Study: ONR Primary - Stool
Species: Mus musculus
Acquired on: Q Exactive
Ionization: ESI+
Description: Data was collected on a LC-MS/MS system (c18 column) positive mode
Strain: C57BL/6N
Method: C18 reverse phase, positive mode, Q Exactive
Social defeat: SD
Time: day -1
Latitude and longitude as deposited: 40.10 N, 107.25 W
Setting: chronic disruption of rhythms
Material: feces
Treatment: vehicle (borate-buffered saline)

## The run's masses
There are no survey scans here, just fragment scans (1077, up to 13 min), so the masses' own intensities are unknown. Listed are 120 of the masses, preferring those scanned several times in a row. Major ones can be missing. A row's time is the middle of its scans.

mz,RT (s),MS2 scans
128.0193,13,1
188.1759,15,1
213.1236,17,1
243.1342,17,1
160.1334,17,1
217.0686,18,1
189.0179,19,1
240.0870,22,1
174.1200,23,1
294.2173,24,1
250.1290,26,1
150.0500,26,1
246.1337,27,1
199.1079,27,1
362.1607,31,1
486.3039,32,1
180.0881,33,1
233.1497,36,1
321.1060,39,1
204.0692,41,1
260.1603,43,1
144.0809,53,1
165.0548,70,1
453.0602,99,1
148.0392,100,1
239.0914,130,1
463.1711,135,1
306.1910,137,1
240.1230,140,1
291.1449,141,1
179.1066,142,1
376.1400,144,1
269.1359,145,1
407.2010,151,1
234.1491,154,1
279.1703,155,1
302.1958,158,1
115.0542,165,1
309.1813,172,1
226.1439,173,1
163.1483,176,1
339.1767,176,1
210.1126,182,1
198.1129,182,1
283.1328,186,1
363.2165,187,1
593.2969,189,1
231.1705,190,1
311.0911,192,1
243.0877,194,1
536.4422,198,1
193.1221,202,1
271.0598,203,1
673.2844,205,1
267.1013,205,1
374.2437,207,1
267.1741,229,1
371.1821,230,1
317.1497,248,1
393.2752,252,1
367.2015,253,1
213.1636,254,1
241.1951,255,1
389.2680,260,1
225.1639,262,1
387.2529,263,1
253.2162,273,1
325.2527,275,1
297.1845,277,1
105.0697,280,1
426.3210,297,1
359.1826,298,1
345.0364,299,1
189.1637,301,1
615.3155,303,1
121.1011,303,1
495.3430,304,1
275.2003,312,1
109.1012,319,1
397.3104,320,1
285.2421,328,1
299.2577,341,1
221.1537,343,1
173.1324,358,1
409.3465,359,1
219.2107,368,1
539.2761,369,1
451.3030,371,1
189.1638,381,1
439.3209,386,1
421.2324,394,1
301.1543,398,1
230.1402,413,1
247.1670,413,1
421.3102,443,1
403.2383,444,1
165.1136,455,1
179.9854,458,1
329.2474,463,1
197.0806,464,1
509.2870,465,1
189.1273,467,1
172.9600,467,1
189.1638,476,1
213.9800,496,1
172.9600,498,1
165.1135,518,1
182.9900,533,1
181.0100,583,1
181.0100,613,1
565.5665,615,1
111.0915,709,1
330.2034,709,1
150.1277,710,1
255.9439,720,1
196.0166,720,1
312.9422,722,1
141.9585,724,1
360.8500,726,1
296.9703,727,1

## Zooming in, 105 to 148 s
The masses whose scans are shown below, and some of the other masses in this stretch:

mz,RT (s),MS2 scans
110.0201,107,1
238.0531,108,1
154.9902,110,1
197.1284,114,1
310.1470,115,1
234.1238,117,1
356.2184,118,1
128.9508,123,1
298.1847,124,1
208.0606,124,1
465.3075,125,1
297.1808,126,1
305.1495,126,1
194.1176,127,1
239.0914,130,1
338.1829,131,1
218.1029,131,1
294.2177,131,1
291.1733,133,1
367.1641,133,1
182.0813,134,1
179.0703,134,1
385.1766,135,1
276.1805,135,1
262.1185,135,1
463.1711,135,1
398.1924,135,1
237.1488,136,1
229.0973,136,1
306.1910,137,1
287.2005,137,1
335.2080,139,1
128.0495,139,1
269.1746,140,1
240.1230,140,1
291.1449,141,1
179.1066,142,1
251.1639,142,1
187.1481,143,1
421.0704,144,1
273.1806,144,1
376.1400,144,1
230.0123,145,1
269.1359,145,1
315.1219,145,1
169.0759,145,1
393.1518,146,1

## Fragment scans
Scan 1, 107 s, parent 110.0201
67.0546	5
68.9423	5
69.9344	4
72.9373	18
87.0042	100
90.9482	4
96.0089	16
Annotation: Likely inorganic or metal-containing ion. A better scan would help confirm this.

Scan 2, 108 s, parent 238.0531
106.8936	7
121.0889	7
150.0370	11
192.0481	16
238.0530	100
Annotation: Likely formula C11H11NO3S ([M+H]+, ion C11H12NO3S+).
Annotated peaks: m/z 121.0889 C8H11N+•; m/z 150.0370 C8H8NS+ loss of C3H4O3; m/z 192.0481 C10H10NOS+ loss of CH2O2; m/z 238.0530 C11H12NO3S+ (precursor)
Candidates for C11H11NO3S [M+H]+, with the chance of each: 2-(4-oxo-3,5-dihydro-2H-1,5-benzothiazepin-3-yl)acetic acid, O=C(O)CC1CSc2ccccc2NC1=O, p=0.12; 3-(1,3-benzothiazol-2-yl)-2-methoxypropanoic acid, COC(Cc1nc2ccccc2s1)C(=O)O, p=0.07; 2-(7-methyl-3-oxo-4H-1,4-benzothiazin-2-yl)acetic acid, Cc1ccc2c(c1)SC(CC(=O)O)C(=O)N2, p=0.07; other, p=0.74

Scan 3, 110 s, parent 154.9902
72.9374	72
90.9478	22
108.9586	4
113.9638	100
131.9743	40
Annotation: Likely inorganic or metal-containing ion.

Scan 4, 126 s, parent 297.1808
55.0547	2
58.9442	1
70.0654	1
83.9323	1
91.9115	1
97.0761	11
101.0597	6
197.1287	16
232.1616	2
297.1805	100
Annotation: Tentative composition C15H25N2O4+.
Annotated peaks: m/z 55.0547 C4H7+; m/z 70.0654 C4H8N+; m/z 97.0761 C5H9N2+; m/z 101.0597 C5H9O2+; m/z 197.1287 C10H17N2O2+; m/z 297.1805 C15H25N2O4+ (precursor)

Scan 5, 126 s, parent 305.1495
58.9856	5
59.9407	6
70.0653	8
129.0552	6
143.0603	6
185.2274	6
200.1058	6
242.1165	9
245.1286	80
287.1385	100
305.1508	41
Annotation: Likely formula C16H20N2O4 ([M+H]+, ion C16H21N2O4+). Likely class: Pyrrolines.
Annotated peaks: m/z 70.0653 C4H8N+; m/z 129.0552 C6H9O3+; m/z 143.0603 C9H7N2+; m/z 245.1286 C14H17N2O2+ loss of C2H4O2; m/z 287.1385 C16H19N2O3+ loss of H2O; m/z 305.1508 C16H21N2O4+ (precursor)
Candidates for C16H20N2O4 [M+H]+, with the chance of each: CCC1=C(C=C2NC(=O)C(CCC(=O)O)=C2C)NC(=O)C1C, p=0.14; CCC1C(=O)NC(C=C2NC(=O)C(CCC(=O)O)=C2C)=C1C, p=0.14; other, p=0.72

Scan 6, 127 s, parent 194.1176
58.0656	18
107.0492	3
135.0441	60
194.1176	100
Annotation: Tentatively (4-carboxyphenyl)methyl-trimethylazanium, C[N+](C)(C)Cc1ccc(C(=O)O)cc1 (C11H16NO2, [M]+).
Annotated peaks: m/z 58.0656 C3H8N+; m/z 107.0492 C7H7O+ loss of C4H9NO; m/z 135.0441 C8H7O2+ loss of C3H9N; m/z 194.1176 C11H16NO2+ (precursor)
Candidates for C11H16NO2 [M]+, with the chance of each: (4-carboxyphenyl)methyl-trimethylazanium, C[N+](C)(C)Cc1ccc(C(=O)O)cc1, p=0.58; (3-carboxyphenyl)methyl-trimethylazanium, C[N+](C)(C)Cc1cccc(C(=O)O)c1, p=0.06; other, p=0.36

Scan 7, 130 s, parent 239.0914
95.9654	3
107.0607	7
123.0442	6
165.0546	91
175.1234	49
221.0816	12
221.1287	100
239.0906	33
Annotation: Tentative composition C12H15O5+. The call may need more than this one scan.

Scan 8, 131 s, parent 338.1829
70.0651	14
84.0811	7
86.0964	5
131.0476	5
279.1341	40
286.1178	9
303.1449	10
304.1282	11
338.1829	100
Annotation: Likely Arginyltyrosine, N=C(N)NCCCC(N)C(=O)NC(Cc1ccc(O)cc1)C(=O)O or a close isomer (C15H23N5O4, [M+H]+). A better scan would help confirm this.
Annotated peaks: m/z 70.0651 C4H8N+; m/z 84.0811 C5H10N+; m/z 86.0964 C5H12N+; m/z 131.0476 C7H5N3+•; m/z 279.1341 C14H19N2O4+ loss of CH5N3; m/z 303.1449 C15H19N4O3+ loss of H2O + NH3; m/z 338.1829 C15H24N5O4+ (precursor)

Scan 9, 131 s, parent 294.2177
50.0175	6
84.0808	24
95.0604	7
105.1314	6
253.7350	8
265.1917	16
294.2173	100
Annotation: Likely formula C16H27N3O2 ([M+H]+, ion C16H28N3O2+). A better scan would help confirm this.
Annotated peaks: m/z 84.0808 C5H10N+; m/z 95.0604 C5H7N2+; m/z 265.1917 C15H25N2O2+ loss of CH3N; m/z 294.2173 C16H28N3O2+ (precursor)

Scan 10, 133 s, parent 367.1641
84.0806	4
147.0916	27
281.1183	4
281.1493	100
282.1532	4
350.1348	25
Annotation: Tentative formulas, best first: C21H23N2O4+, score 0.57. If C21H23N2O4+: fragments: 147.0916 C9H11N2+, 84.0806 C5H10N+. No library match.

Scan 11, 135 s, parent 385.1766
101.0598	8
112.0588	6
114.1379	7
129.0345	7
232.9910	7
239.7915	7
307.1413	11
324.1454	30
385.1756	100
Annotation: Tentative composition C21H25N2O5+. A better scan would help confirm this.

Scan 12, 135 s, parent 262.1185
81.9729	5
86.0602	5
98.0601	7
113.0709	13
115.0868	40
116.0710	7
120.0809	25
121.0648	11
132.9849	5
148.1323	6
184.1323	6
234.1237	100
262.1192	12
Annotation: Tentative composition C13H16N3O3+.
Annotated peaks: m/z 86.0602 C4H8NO+; m/z 98.0601 C5H8NO+; m/z 113.0709 C5H9N2O+; m/z 115.0868 C5H11N2O+; m/z 116.0710 C5H10NO2+; m/z 120.0809 C8H10N+; m/z 121.0648 C8H9O+; m/z 234.1237 C12H16N3O2+ loss of CO; m/z 262.1192 C13H16N3O3+ (precursor)

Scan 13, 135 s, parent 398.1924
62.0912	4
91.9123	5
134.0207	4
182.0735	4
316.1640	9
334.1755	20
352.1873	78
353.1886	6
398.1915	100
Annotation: Mass differences fit CH2O2 to 352.1873. Tentative formulas, best first: C18H28N3O7+, score 0.69. Top candidate: [M+H]+ of C18H27N3O7. If C18H28N3O7+: peaks explained: 352.1873 C17H26N3O5+, 334.1755 C17H24N3O4+. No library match.

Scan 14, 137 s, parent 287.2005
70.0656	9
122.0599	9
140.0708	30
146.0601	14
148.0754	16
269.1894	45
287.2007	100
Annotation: Mass differences fit H2O to 269.1894. Low-mass fragments fit 70.0656 C4H8N+. No confident formula. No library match.

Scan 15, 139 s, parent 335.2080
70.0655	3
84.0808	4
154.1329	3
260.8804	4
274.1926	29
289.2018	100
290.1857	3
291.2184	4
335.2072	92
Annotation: Mass differences fit CH2O2 to 289.2018. Tentative formulas, best first: C17H27N4O3+, score 0.89. Top candidate: [M+H]+ of C17H26N4O3. If C17H27N4O3+: assigned ions: 291.2184 C16H27N4O+, 289.2018 C16H25N4O+, 274.1926 C16H24N3O+, 84.0808 C5H10N+. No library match.

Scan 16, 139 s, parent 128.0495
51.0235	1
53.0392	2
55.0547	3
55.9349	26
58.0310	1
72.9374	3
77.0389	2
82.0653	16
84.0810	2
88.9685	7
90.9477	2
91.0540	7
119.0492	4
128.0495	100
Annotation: Ion formula C9H6N+; adduct and structure open. Another ion of the same compound would help confirm this.

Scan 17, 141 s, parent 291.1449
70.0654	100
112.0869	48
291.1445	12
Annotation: Tentative composition C14H19N4O3+. A better scan would help confirm this.
Annotated peaks: m/z 70.0654 C4H8N+; m/z 112.0869 C5H10N3+; m/z 291.1445 C14H19N4O3+ (precursor)

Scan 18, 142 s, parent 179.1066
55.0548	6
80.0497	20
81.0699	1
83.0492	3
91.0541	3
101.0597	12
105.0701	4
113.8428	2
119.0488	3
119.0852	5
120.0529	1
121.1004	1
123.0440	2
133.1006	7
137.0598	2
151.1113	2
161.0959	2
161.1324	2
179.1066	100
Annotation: Ion formula C11H15O2+; adduct and structure open.
Annotated peaks: m/z 55.0548 C4H7+; m/z 81.0699 C6H9+ loss of C5H6O2; m/z 83.0492 C5H7O+ loss of C6H8O; m/z 91.0541 C7H7+ loss of C4H8O2; m/z 101.0597 C5H9O2+ loss of C6H6; m/z 105.0701 C8H9+ loss of C3H6O2; m/z 119.0488 C8H7O+ loss of C3H8O; m/z 119.0852 C9H11+ loss of C2H4O2; m/z 121.1004 C9H13+ loss of C2H2O2; m/z 123.0440 C7H7O2+ loss of C4H8; m/z 133.1006 C10H13+ loss of CH2O2; m/z 137.0598 C8H9O2+ loss of C3H6; m/z 151.1113 C10H15O+ loss of CO; m/z 161.0959 C11H13O+ loss of H2O; m/z 179.1066 C11H15O2+ (precursor)

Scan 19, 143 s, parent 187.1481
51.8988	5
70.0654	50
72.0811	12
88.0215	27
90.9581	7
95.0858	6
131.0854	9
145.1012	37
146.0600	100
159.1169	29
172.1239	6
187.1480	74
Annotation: Mass differences fit C2H4 to 159.1169, C3H6 to 145.1012. Low-mass fragments fit 159.1169 C12H15+, 145.1012 C11H13+, 131.0854 C10H11+, 95.0858 C7H11+. No confident formula. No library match.

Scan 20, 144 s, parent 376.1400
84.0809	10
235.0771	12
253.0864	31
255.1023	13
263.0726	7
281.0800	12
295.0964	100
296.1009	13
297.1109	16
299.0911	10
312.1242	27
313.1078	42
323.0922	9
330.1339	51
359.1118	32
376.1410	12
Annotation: Ion formula C19H22NO7+; adduct and structure open.
Annotated peaks: m/z 84.0809 C5H10N+; m/z 253.0864 C16H13O3+; m/z 255.1023 C16H15O3+; m/z 281.0800 C17H13O4+; m/z 295.0964 C18H15O4+; m/z 299.0911 C17H15O5+ loss of C2H7NO2; m/z 312.1242 C18H18NO4+ loss of CH2O2 + H2O; m/z 313.1078 C18H17O5+ loss of CH5NO2; m/z 323.0922 C19H15O5+ loss of 2 H2O + NH3; m/z 330.1339 C18H20NO5+ loss of CH2O2; m/z 359.1118 C19H19O7+ loss of NH3; m/z 376.1410 C19H22NO7+ (precursor)

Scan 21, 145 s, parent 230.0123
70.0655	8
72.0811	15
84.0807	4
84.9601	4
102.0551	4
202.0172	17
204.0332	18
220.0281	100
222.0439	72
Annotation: Mass differences fit CO to 202.0172. No confident formula. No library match.

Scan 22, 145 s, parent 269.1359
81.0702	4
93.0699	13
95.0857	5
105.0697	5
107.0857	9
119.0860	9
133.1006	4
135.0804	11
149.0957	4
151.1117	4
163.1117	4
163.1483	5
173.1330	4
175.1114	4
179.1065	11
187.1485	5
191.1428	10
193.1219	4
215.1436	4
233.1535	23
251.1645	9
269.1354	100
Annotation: Tentative composition C12H22NaO5+.
Annotated peaks: m/z 81.0702 C6H9+; m/z 93.0699 C7H9+; m/z 95.0857 C7H11+; m/z 105.0697 C8H9+; m/z 107.0857 C8H11+; m/z 119.0860 C9H11+; m/z 133.1006 C10H13+; m/z 135.0804 C9H11O+; m/z 149.0957 C10H13O+; m/z 151.1117 C10H15O+; m/z 163.1117 C11H15O+; m/z 175.1114 C12H15O+; m/z 179.1065 C11H15O2+; m/z 193.1219 C12H17O2+; m/z 269.1354 C12H22NaO5+ (precursor)

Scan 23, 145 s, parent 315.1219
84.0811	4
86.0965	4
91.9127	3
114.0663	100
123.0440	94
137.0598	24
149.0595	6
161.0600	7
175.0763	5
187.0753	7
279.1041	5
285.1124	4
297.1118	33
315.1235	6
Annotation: Tentative composition C18H19O5+. Another ion of the same compound would help confirm this.
Annotated peaks: m/z 123.0440 C7H7O2+; m/z 137.0598 C8H9O2+; m/z 149.0595 C9H9O2+; m/z 161.0600 C10H9O2+; m/z 175.0763 C11H11O2+; m/z 187.0753 C12H11O2+; m/z 285.1124 C17H17O4+ loss of CH2O; m/z 297.1118 C18H17O4+ loss of H2O; m/z 315.1235 C18H19O5+ (precursor)

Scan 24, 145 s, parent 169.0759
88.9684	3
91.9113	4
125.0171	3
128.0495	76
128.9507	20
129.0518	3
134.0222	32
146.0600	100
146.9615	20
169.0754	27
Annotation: Likely calcium adduct ion: CaC5H13N4+.

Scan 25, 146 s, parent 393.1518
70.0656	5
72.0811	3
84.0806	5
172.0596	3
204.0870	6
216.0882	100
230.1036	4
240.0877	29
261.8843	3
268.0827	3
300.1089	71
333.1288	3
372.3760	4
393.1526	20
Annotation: Tentatively COC(=O)NC(C(=O)OC)C(O)Cc1c(C)nc2n(C)c3nc[nH]c3c(=O)n12 (C16H20N6O6, [M+H]+). Likely class: Carboxylic acids and derivatives.
Annotated peaks: m/z 70.0656 C4H8N+; m/z 84.0806 C5H10N+; m/z 204.0870 C8H14NO5+; m/z 216.0882 C10H10N5O+; m/z 300.1089 C14H14N5O3+ loss of C2H7NO3; m/z 393.1526 C16H21N6O6+ (precursor)
Candidates for C16H20N6O6 [M+H]+, with the chance of each: COC(=O)NC(C(=O)OC)C(O)Cc1c(C)nc2n(C)c3nc[nH]c3c(=O)n12, p=0.65; COC(=O)NC(CC(O)c1c(C)nc2n(C)c3nc[nH]c3c(=O)n12)C(=O)OC (in silico), p=0.03; other, p=0.32

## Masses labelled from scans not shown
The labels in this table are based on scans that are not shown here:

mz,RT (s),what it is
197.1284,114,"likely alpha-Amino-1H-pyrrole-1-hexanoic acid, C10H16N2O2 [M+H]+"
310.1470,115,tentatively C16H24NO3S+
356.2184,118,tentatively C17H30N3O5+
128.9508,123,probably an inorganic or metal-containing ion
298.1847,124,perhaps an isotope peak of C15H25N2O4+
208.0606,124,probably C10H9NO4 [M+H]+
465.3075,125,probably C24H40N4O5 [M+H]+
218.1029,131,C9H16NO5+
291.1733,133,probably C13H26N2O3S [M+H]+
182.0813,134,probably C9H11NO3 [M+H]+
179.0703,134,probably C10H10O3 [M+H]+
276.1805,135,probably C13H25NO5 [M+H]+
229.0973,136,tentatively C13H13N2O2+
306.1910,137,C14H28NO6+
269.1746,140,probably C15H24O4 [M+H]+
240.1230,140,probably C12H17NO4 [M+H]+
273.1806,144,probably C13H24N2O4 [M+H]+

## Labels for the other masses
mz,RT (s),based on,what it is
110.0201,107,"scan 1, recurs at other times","probably an inorganic or metal-containing ion (perhaps background, or a peak's tail)"
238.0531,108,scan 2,probably C11H11NO3S [M+H]+
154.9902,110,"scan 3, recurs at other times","probably an inorganic or metal-containing ion (perhaps background, or a peak's tail)"
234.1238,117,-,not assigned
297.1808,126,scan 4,tentatively C15H25N2O4+
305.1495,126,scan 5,probably C16H20N2O4 [M+H]+
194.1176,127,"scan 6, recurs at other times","tentatively (4-carboxyphenyl)methyl-trimethylazanium, C11H16NO2 [M]+, usually a lab contaminant (perhaps background, or a peak's tail)"
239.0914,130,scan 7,tentatively C12H15O5+
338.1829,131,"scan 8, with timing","likely Arginyltyrosine or an isomer, C15H23N5O4 [M+H]+, though it may just be [M+2Na-H]+ of the molecule that gives 294.2177 (C16H27N3O2)"
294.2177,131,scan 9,probably C16H27N3O2 [M+H]+
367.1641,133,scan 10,not assigned
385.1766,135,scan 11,tentatively C21H25N2O5+
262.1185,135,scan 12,tentatively C13H16N3O3+
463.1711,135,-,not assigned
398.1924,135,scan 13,not assigned
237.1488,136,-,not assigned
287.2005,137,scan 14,not assigned
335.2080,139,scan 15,not assigned
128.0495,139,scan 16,probably C9H6N+
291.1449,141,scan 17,tentatively C14H19N4O3+
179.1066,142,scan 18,C11H15O2+
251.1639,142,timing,probably [M+H-H2O]+ of the molecule that gives 269.1746 (C15H24O4)
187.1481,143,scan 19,not assigned
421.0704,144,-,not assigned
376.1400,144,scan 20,C19H22NO7+
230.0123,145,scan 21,not assigned
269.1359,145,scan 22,tentatively C12H22NaO5+
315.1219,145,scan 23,tentatively C18H19O5+
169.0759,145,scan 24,probably a calcium adduct ion
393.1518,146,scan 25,"tentatively COC(=O)NC(C(=O)OC)C(O)Cc1c(C)nc2n(C)c3nc[nH]c3c(=O)n12, C16H20N6O6 [M+H]+"

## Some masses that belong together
- At 140 s, 2 masses probably come from one molecule, C15H24O4: 269.1746 [M+H]+ and 251.1639 [M+H-H2O]+.